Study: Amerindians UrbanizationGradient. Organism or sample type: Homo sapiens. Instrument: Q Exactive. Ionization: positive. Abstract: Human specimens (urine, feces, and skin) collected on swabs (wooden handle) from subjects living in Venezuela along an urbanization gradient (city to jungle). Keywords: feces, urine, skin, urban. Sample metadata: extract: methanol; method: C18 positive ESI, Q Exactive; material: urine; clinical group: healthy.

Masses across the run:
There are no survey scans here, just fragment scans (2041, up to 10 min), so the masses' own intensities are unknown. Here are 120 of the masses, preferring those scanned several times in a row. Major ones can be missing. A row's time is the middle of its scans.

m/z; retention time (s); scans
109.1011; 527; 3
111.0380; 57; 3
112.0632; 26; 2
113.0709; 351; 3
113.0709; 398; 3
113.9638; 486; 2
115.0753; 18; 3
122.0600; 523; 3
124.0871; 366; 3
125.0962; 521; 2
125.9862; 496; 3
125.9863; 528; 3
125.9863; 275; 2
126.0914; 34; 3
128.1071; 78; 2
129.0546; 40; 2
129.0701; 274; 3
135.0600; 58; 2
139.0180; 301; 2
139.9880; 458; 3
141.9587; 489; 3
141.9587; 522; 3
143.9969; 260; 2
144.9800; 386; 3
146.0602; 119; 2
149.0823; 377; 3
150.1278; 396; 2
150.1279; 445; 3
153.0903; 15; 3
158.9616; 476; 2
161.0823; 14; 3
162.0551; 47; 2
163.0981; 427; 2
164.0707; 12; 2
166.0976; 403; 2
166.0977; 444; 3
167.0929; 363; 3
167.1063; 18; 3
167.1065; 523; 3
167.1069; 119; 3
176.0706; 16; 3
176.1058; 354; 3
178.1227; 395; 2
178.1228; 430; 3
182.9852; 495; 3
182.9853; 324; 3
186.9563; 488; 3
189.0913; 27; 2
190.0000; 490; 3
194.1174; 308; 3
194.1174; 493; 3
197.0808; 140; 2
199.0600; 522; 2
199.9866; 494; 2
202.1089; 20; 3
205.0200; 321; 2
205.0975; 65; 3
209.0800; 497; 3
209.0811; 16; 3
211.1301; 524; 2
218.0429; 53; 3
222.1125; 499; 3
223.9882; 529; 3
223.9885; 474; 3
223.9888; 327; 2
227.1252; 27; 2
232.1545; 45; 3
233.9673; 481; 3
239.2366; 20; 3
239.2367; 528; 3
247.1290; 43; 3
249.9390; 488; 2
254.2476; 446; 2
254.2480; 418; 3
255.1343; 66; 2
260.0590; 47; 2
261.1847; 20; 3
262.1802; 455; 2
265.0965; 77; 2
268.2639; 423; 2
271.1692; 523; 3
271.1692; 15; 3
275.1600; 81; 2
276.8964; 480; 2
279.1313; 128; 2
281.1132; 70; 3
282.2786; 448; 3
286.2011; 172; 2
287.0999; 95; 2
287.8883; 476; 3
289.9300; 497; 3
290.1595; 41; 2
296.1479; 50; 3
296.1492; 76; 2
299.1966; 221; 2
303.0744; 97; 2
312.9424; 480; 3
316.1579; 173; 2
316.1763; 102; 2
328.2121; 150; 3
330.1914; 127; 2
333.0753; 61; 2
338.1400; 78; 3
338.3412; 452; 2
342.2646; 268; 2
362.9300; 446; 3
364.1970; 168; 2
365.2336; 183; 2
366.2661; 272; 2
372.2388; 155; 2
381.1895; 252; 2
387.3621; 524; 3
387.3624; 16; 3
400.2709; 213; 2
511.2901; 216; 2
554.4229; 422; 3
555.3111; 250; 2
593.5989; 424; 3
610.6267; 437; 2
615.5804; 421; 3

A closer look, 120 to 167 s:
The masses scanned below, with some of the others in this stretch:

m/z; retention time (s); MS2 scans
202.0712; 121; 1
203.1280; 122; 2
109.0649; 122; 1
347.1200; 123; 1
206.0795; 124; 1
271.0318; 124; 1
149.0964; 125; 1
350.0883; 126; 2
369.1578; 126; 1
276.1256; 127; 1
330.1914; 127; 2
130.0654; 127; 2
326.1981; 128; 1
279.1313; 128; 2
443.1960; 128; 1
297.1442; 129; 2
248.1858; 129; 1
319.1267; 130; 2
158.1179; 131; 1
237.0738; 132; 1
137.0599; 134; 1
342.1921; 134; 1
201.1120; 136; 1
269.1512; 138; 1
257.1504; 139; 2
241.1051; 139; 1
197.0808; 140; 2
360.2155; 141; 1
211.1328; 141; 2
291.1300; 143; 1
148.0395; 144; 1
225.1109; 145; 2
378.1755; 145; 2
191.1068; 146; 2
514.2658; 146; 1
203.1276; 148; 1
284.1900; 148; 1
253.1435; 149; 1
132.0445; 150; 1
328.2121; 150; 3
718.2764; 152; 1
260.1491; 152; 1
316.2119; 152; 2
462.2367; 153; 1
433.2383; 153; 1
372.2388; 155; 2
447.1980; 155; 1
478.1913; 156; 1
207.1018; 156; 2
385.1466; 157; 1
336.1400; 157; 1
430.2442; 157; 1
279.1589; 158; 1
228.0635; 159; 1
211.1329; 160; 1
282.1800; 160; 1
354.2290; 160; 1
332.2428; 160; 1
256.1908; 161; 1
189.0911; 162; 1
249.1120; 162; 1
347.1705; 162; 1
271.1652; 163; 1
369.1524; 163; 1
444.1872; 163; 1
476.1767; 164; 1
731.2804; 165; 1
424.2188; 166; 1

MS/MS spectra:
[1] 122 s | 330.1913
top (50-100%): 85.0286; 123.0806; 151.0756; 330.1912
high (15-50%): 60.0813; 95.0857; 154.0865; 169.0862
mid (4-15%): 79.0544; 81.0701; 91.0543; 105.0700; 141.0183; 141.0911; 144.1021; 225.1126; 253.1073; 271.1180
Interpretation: Fragments are those of a acylcarnitine. Mass fits CAR 9:2;O2, C16H27NO6, as [M+H]+.
Peak assignments: 330.1912 = precursor | 271.1180 = C13H19O6+ | 253.1073 = C13H17O5+ | 225.1126 = C12H17O4+ | 169.0862 = C9H13O3+ | 154.0865 = C8H12NO2+ | 151.0756 = C9H11O2+ | 144.1021 = C7H14NO2+ | 141.0911 = C8H13O2+ | 141.0183 = C6H5O4+ | 123.0806 = C8H11O+ | 105.0700 = C8H9+ | 95.0857 = C7H11+ | 91.0543 = C7H7+ | 85.0286 = C4H5O2+ | 81.0701 = C6H9+ | 79.0544 = C6H7+ | 60.0813 = C3H10N+

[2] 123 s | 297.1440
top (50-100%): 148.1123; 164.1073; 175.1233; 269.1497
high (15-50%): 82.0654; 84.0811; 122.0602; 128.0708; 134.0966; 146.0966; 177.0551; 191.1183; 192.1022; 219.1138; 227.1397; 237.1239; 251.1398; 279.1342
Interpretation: Ion C14H21N2O5+, likely [M+H]+ of C14H20N2O5; structure open. Class: Carboxylic acids and derivatives.
Peak assignments: 279.1342 = C14H19N2O4+ | 269.1497 = C13H21N2O4+ | 251.1398 = C13H19N2O3+ | 237.1239 = C12H17N2O3+ | 227.1397 = C11H19N2O3+ | 219.1138 = C12H15N2O2+ | 192.1022 = C11H14NO2+ | 191.1183 = C11H15N2O+ | 177.0551 = C10H9O3+ | 175.1233 = C11H15N2+ | 164.1073 = C10H14NO+ | 148.1123 = C10H14N+ | 146.0966 = C10H12N+ | 134.0966 = C9H12N+ | 128.0708 = C6H10NO2+ | 122.0602 = C7H8NO+ | 84.0811 = C5H10N+ | 82.0654 = C5H8N+
Structure candidates for C14H20N2O5 [M+H]+, most likely first: CC(=O)NC(CCCCn1c(C=O)ccc1CO)C(=O)O (in silico) (0.15) | other (0.85)

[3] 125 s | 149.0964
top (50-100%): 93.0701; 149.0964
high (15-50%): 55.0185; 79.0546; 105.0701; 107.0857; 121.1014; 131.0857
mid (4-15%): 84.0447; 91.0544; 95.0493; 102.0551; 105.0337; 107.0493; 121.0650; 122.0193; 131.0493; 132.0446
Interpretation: The ion is C10H13O+.
Peak assignments: 149.0964 = precursor | 131.0857 = C10H11+ | 121.1014 = C9H13+ | 121.0650 = C8H9O+ | 107.0857 = C8H11+ | 107.0493 = C7H7O+ | 105.0701 = C8H9+ | 105.0337 = C7H5O+ | 95.0493 = C6H7O+ | 93.0701 = C7H9+ | 91.0544 = C7H7+ | 79.0546 = C6H7+ | 55.0185 = C3H3O+

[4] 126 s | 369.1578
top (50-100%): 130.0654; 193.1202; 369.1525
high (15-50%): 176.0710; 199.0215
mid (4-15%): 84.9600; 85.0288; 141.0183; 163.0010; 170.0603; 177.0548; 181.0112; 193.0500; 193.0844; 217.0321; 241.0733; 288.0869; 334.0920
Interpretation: By mass alone: 130.0654 C9H8N+, 85.0288 C4H5O2+. Commonly read as 130.0654 (indole methylene), though other structures fit. No formula scored well. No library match.

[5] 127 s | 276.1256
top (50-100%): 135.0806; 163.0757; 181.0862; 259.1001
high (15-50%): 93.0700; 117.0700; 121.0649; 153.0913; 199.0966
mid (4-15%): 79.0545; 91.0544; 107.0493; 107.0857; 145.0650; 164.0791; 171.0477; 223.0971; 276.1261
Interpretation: Ion C12H22NO4S+, likely [M+NH4]+ of C12H18O4S; structure open.
Peak assignments: 276.1261 = precursor | 259.1001 = C12H19O4S+ | 199.0966 = C10H15O4+ | 181.0862 = C10H13O3+ | 171.0477 = C8H11O2S+ | 163.0757 = C10H11O2+ | 153.0913 = C9H13O2+ | 145.0650 = C10H9O+ | 135.0806 = C9H11O+ | 121.0649 = C8H9O+ | 117.0700 = C9H9+ | 107.0857 = C8H11+ | 107.0493 = C7H7O+ | 93.0700 = C7H9+ | 91.0544 = C7H7+ | 79.0545 = C6H7+

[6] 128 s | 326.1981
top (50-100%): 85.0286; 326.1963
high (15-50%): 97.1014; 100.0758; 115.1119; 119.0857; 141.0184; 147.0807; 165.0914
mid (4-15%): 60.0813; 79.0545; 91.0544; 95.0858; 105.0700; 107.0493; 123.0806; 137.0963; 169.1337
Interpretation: CAR 10:3;O, C17H27NO5, [M+H]+; acylcarnitine by its class-specific fragments. The places of the oxygens and of any double bond are not determined.
Peak assignments: 326.1963 = precursor | 165.0914 = C10H13O2+ | 147.0807 = C10H11O+ | 141.0184 = C6H5O4+ | 137.0963 = C9H13O+ | 123.0806 = C8H11O+ | 119.0857 = C9H11+ | 115.1119 = C7H15O+ | 107.0493 = C7H7O+ | 105.0700 = C8H9+ | 100.0758 = C5H10NO+ | 97.1014 = C7H13+ | 95.0858 = C7H11+ | 91.0544 = C7H7+ | 85.0286 = C4H5O2+ | 79.0545 = C6H7+ | 60.0813 = C3H10N+

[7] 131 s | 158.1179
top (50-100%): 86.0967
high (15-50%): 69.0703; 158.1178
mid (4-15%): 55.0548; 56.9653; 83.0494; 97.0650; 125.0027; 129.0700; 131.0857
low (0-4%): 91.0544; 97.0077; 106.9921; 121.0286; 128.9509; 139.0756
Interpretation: The ion is C8H16NO2+.
Peak assignments: 158.1178 = precursor | 97.0650 = C6H9O+ | 86.0967 = C5H12N+ | 83.0494 = C5H7O+ | 69.0703 = C5H9+ | 55.0548 = C4H7+
Structure candidates for C8H15NO2 [M+H]+, most likely first: 4-amino-5-methylheptane-2,3-dione, CCC(C)C(N)C(=O)C(C)=O (0.10) | other (0.90)

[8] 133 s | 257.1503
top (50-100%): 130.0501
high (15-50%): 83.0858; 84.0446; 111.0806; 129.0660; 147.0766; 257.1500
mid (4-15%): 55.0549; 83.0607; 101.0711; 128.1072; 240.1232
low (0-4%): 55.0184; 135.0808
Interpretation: Ion C12H21N2O4+, likely [M+H]+ of C12H20N2O4; structure open. Class: Carboxylic acids and derivatives.
Peak assignments: 257.1500 = precursor | 240.1232 = C12H18NO4+ | 147.0766 = C5H11N2O3+ | 130.0501 = C5H8NO3+ | 129.0660 = C5H9N2O2+ | 128.1072 = C7H14NO+ | 111.0806 = C7H11O+ | 101.0711 = C4H9N2O+ | 84.0446 = C4H6NO+ | 83.0858 = C6H11+ | 83.0607 = C4H7N2+ | 55.0549 = C4H7+
Structure candidates for C12H20N2O4 [M+H]+, most likely first: N(2)-[(2E)-3-methylhex-2-enoyl]-glutamine, CCCC(C)=CC(=O)NC(CCC(N)=O)C(=O)O (0.17) | 5-amino-2-(hept-2-enoylamino)-5-oxopentanoic acid, CCCCC=CC(=O)NC(CCC(N)=O)C(=O)O (in silico) (0.06) | other (0.77)

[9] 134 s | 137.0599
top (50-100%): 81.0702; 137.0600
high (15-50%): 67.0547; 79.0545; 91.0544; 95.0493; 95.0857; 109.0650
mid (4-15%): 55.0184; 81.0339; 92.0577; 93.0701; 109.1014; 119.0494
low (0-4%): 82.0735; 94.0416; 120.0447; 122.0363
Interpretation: The ion is C8H9O2+.
Peak assignments: 137.0600 = precursor | 119.0494 = C8H7O+ | 109.0650 = C7H9O+ | 95.0493 = C6H7O+ | 93.0701 = C7H9+ | 91.0544 = C7H7+ | 81.0702 = C6H9+ | 81.0339 = C5H5O+ | 79.0545 = C6H7+ | 67.0547 = C5H7+ | 55.0184 = C3H3O+

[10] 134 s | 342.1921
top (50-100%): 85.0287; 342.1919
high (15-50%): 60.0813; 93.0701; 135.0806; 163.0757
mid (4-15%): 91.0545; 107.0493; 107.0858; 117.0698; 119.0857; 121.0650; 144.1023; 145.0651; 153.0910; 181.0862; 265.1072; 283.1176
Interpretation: CAR 10:3;O2, C17H27NO6, [M+H]+; acylcarnitine by its class-specific fragments.
Peak assignments: 342.1919 = precursor | 283.1176 = C14H19O6+ | 265.1072 = C14H17O5+ | 181.0862 = C10H13O3+ | 163.0757 = C10H11O2+ | 153.0910 = C9H13O2+ | 145.0651 = C10H9O+ | 144.1023 = C7H14NO2+ | 135.0806 = C9H11O+ | 121.0650 = C8H9O+ | 119.0857 = C9H11+ | 117.0698 = C9H9+ | 107.0858 = C8H11+ | 107.0493 = C7H7O+ | 93.0701 = C7H9+ | 91.0545 = C7H7+ | 85.0287 = C4H5O2+ | 60.0813 = C3H10N+

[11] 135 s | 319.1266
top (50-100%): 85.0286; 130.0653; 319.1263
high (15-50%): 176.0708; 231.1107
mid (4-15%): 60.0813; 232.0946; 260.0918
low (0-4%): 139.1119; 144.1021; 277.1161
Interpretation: Appears at about the same time as scan 2, and together they fit one molecule, C14H20N2O5, as [M+H]+ there and [M+Na]+ here. Without that clue: By mass alone: 130.0653 C9H8N+, 85.0286 C4H5O2+, 60.0813 C3H10N+. Commonly read as 130.0653 (indole methylene), 85.0286 (the acylcarnitine marker), though other structures fit. Candidate ion formulas, none certain: C14H20N2NaO5+ 0.11. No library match.

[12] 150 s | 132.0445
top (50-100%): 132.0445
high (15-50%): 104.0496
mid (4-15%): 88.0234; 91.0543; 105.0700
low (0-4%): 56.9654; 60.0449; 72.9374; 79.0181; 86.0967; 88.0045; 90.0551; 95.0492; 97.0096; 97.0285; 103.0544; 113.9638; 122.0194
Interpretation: Tentative composition C8H6NO+.

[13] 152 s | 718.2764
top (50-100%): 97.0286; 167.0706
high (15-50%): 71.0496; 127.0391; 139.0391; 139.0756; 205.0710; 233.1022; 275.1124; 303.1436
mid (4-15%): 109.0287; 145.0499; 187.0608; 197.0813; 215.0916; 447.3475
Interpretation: Candidate ion formulas, none certain: C28H48NO20+ 0.83. Under C28H48NO20+: assigned ions: 303.1436 C14H23O7+, 275.1124 C12H19O7+, 233.1022 C10H17O6+, 215.0916 C10H15O5+, 205.0710 C8H13O6+, 197.0813 C10H13O4+, 187.0608 C8H11O5+, 167.0706 C9H11O3+, 145.0499 C6H9O4+, 139.0756 C8H11O2+, 139.0391 C7H7O3+, 127.0391 C6H7O3+, 109.0287 C6H5O2+, 97.0286 C5H5O2+, 71.0496 C4H7O+. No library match.

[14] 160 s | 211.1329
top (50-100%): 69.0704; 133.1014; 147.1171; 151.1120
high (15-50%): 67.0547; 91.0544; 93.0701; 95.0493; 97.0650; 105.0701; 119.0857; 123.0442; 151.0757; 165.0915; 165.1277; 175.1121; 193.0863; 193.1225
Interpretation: Ion C12H19O3+, likely [M+H]+ of C12H18O3; structure open.
Peak assignments: 193.1225 = C12H17O2+ | 175.1121 = C12H15O+ | 165.1277 = C11H17O+ | 165.0915 = C10H13O2+ | 151.1120 = C10H15O+ | 151.0757 = C9H11O2+ | 147.1171 = C11H15+ | 133.1014 = C10H13+ | 123.0442 = C7H7O2+ | 119.0857 = C9H11+ | 105.0701 = C8H9+ | 97.0650 = C6H9O+ | 95.0493 = C6H7O+ | 93.0701 = C7H9+ | 91.0544 = C7H7+ | 69.0704 = C5H9+ | 67.0547 = C5H7+

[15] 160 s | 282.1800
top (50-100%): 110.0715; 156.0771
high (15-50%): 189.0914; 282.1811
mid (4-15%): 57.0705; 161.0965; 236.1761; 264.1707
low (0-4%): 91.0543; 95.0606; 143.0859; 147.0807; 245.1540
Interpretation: [M+H]+ of C14H23N3O3; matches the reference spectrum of c1(CC(NC(=O)CCCCCCC)C(=O)O)c[nH]cn1.
Peak assignments: 282.1811 = precursor | 264.1707 = C14H22N3O2+ | 236.1761 = C13H22N3O+ | 189.0914 = C12H13O2+ | 161.0965 = C11H13O+ | 156.0771 = C6H10N3O2+ from *NC(Cc1c[nH]cn1)C(=O)O | 147.0807 = C10H11O+ | 143.0859 = C11H11+ | 110.0715 = C5H8N3+ histidine immonium | 95.0606 = C5H7N2+ | 91.0543 = C7H7+ | 57.0705 = C4H9+ from *CCCC

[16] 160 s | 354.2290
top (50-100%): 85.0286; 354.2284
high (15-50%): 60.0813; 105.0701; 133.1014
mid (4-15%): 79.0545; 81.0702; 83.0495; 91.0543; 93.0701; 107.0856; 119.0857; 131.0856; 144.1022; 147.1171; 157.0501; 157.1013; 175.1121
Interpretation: Lipid: CAR 12:3;O (C19H31NO5, [M+H]+).
Peak assignments: 354.2284 = precursor | 175.1121 = C12H15O+ | 157.1013 = C12H13+ | 157.0501 = C7H9O4+ | 147.1171 = C11H15+ | 144.1022 = C7H14NO2+ | 133.1014 = C10H13+ | 131.0856 = C10H11+ | 119.0857 = C9H11+ | 107.0856 = C8H11+ | 105.0701 = C8H9+ | 93.0701 = C7H9+ | 91.0543 = C7H7+ | 85.0286 = C4H5O2+ | 83.0495 = C5H7O+ | 81.0702 = C6H9+ | 79.0545 = C6H7+ | 60.0813 = C3H10N+

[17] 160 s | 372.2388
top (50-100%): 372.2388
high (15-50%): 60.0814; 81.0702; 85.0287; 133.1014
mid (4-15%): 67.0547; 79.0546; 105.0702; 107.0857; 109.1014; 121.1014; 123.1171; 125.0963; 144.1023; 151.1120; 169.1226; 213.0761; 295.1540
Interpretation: Level 3: CAR 12:2;O2 | C19H33NO6 | [M+H]+.
Peak assignments: 372.2388 = precursor | 295.1540 = C16H23O5+ | 213.0761 = C10H13O5+ | 169.1226 = C10H17O2+ | 151.1120 = C10H15O+ | 144.1023 = C7H14NO2+ | 133.1014 = C10H13+ | 125.0963 = C8H13O+ | 123.1171 = C9H15+ | 121.1014 = C9H13+ | 109.1014 = C8H13+ | 107.0857 = C8H11+ | 105.0702 = C8H9+ | 85.0287 = C4H5O2+ | 81.0702 = C6H9+ | 79.0546 = C6H7+ | 67.0547 = C5H7+ | 60.0814 = C3H10N+

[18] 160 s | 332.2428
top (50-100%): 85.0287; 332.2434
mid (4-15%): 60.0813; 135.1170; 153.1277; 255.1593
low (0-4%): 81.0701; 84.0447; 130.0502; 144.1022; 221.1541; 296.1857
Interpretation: acylcarnitine; CAR 10:0;O; C17H33NO5; [M+H]+.
Peak assignments: 332.2434 = precursor | 255.1593 = C14H23O4+ | 153.1277 = C10H17O+ | 135.1170 = C10H15+ | 85.0287 = C4H5O2+ | 60.0813 = C3H10N+

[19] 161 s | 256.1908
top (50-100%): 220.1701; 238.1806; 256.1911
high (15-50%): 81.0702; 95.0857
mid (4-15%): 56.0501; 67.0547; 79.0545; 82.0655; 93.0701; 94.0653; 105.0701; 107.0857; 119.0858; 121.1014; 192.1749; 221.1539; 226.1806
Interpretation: The ion is C14H26NO3+.
Peak assignments: 256.1911 = precursor | 238.1806 = C14H24NO2+ | 226.1806 = C13H24NO2+ | 221.1539 = C14H21O2+ | 220.1701 = C14H22NO+ | 192.1749 = C13H22N+ | 121.1014 = C9H13+ | 119.0858 = C9H11+ | 107.0857 = C8H11+ | 105.0701 = C8H9+ | 95.0857 = C7H11+ | 94.0653 = C6H8N+ | 93.0701 = C7H9+ | 82.0655 = C5H8N+ | 81.0702 = C6H9+ | 79.0545 = C6H7+ | 67.0547 = C5H7+ | 56.0501 = C3H6N+

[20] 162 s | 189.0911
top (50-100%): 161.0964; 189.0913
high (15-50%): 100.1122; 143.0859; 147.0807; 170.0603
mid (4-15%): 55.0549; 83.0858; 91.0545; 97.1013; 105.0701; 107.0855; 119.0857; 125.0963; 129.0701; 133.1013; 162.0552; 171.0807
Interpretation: The ion is C12H13O2+.
Peak assignments: 189.0913 = precursor | 171.0807 = C12H11O+ | 161.0964 = C11H13O+ | 147.0807 = C10H11O+ | 143.0859 = C11H11+ | 133.1013 = C10H13+ | 129.0701 = C10H9+ | 119.0857 = C9H11+ | 107.0855 = C8H11+ | 105.0701 = C8H9+ | 91.0545 = C7H7+ | 55.0549 = C4H7+

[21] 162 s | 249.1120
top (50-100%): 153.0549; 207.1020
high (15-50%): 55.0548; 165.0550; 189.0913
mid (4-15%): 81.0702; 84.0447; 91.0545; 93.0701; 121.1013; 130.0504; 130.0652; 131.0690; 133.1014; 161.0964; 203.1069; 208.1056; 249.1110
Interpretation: The ion is C14H17O4+.
Peak assignments: 249.1110 = precursor | 207.1020 = C12H15O3+ | 203.1069 = C13H15O2+ | 189.0913 = C12H13O2+ | 165.0550 = C9H9O3+ | 161.0964 = C11H13O+ | 153.0549 = C8H9O3+ | 133.1014 = C10H13+ | 121.1013 = C9H13+ | 93.0701 = C7H9+ | 91.0545 = C7H7+ | 81.0702 = C6H9+ | 55.0548 = C4H7+

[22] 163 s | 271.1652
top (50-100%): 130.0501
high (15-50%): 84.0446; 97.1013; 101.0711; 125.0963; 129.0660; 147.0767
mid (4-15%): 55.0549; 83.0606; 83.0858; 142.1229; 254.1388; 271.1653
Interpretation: Ion C13H23N2O4+, likely [M+H]+ of C13H22N2O4; structure open. Class: Carboxylic acids and derivatives.
Peak assignments: 271.1653 = precursor | 254.1388 = C13H20NO4+ | 147.0767 = C5H11N2O3+ | 142.1229 = C8H16NO+ | 130.0501 = C5H8NO3+ | 129.0660 = C5H9N2O2+ | 125.0963 = C8H13O+ | 101.0711 = C4H9N2O+ | 97.1013 = C7H13+ | 84.0446 = C4H6NO+ | 83.0858 = C6H11+ | 83.0606 = C4H7N2+ | 55.0549 = C4H7+

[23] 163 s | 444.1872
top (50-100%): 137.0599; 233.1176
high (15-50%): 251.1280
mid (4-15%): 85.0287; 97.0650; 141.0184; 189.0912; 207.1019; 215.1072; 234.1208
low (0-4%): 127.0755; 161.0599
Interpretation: Ion C20H30NO10+, likely [M+NH4]+ of C20H26O10; structure open. Class: Organooxygen compounds.
Peak assignments: 251.1280 = C14H19O4+ | 233.1176 = C14H17O3+ | 215.1072 = C14H15O2+ | 207.1019 = C12H15O3+ | 189.0912 = C12H13O2+ | 141.0184 = C6H5O4+ | 137.0599 = C8H9O2+ | 97.0650 = C6H9O+ | 85.0287 = C4H5O2+
Structure candidates for C20H26O10 [M+NH4]+, most likely first: delta-CEHC glucuronide, Cc1cc(OC2OC(C(=O)O)C(O)C(O)C2O)cc2c1OC(C)(CCC(=O)O)CC2 (0.14) | other (0.86)

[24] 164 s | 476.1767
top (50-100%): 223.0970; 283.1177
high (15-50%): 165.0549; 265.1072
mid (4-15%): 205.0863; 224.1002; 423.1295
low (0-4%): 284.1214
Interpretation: Ion C20H30NO12+, likely [M+NH4]+ of C20H26O12; structure open.
Peak assignments: 423.1295 = C20H23O10+ | 283.1177 = C14H19O6+ | 265.1072 = C14H17O5+ | 223.0970 = C12H15O4+ | 205.0863 = C12H13O3+ | 165.0549 = C9H9O3+

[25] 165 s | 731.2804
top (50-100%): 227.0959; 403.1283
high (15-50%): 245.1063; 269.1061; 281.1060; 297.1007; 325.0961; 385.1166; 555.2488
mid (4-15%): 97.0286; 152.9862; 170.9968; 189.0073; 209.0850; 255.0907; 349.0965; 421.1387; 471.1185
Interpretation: Precursor loses C6H8O6 to 555.2488. Candidate ion formulas, none certain: C30H53O16P2+ 0.15. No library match.

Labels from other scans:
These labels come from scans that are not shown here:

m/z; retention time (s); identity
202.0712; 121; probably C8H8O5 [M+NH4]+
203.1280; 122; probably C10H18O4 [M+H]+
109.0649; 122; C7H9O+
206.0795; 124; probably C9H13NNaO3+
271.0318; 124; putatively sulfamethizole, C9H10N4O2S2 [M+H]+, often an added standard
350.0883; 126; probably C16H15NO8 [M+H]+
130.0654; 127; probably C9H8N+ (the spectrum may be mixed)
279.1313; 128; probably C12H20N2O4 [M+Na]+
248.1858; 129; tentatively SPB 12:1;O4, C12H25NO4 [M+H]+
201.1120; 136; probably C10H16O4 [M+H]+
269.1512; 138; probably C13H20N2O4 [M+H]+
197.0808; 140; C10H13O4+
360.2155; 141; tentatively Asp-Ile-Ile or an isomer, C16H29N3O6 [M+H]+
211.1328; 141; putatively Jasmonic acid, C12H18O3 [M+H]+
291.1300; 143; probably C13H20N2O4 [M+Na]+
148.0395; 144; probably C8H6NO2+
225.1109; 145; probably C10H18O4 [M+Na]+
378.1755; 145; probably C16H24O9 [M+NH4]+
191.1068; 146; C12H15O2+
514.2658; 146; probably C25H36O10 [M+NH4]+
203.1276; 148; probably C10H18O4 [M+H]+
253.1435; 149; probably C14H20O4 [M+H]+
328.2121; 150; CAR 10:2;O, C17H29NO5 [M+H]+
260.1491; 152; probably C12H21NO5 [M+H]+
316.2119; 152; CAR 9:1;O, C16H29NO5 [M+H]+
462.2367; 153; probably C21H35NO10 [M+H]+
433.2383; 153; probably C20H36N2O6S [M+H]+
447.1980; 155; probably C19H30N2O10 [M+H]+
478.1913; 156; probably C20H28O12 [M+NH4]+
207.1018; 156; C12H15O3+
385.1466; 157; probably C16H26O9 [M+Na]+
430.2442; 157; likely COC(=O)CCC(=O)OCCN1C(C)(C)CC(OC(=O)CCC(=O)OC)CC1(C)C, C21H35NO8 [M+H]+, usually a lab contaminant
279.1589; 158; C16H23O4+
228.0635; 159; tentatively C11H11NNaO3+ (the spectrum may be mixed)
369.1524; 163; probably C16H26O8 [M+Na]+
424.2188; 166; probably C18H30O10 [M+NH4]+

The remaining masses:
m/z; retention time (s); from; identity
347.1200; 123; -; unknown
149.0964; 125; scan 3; C10H13O+
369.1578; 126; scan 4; unknown
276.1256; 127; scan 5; probably C12H18O4S [M+NH4]+
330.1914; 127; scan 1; CAR 9:2;O2, C16H27NO6 [M+H]+
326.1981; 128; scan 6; CAR 10:3;O, C17H27NO5 [M+H]+
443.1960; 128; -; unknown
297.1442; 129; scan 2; probably C14H20N2O5 [M+H]+
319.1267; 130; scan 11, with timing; probably [M+Na]+ of the molecule that gives 297.1442 (C14H20N2O5)
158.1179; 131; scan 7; C8H16NO2+
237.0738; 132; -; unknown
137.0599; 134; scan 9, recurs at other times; C8H9O2+ (perhaps background, or a peak's tail)
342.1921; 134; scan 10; CAR 10:3;O2, C17H27NO6 [M+H]+
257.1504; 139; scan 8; probably C12H20N2O4 [M+H]+
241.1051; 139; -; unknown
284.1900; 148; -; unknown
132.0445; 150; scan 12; tentatively C8H6NO+
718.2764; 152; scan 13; unknown
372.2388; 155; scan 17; CAR 12:2;O2, C19H33NO6 [M+H]+
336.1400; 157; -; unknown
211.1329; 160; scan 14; probably C12H18O3 [M+H]+
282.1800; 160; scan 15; putatively CCCCCCCC(=O)NC(Cc1c[nH]cn1)C(=O)O, C14H23N3O3 [M+H]+
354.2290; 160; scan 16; CAR 12:3;O, C19H31NO5 [M+H]+
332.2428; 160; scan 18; CAR 10:0;O, C17H33NO5 [M+H]+
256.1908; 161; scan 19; C14H26NO3+
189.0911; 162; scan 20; C12H13O2+
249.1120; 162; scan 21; C14H17O4+
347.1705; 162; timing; probably [M+H]+ of the molecule that gives 369.1524 (C16H26O8)
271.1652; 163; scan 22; probably C13H22N2O4 [M+H]+
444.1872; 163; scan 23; probably C20H26O10 [M+NH4]+
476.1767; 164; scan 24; probably C20H26O12 [M+NH4]+
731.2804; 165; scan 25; unknown

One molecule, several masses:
- At 129 s, 2 masses probably come from one molecule, C14H20N2O5: 297.1442 [M+H]+ and 319.1267 [M+Na]+.
- At 163 s, 2 masses probably come from one molecule, C16H26O8: 369.1524 [M+Na]+ and 347.1705 [M+H]+.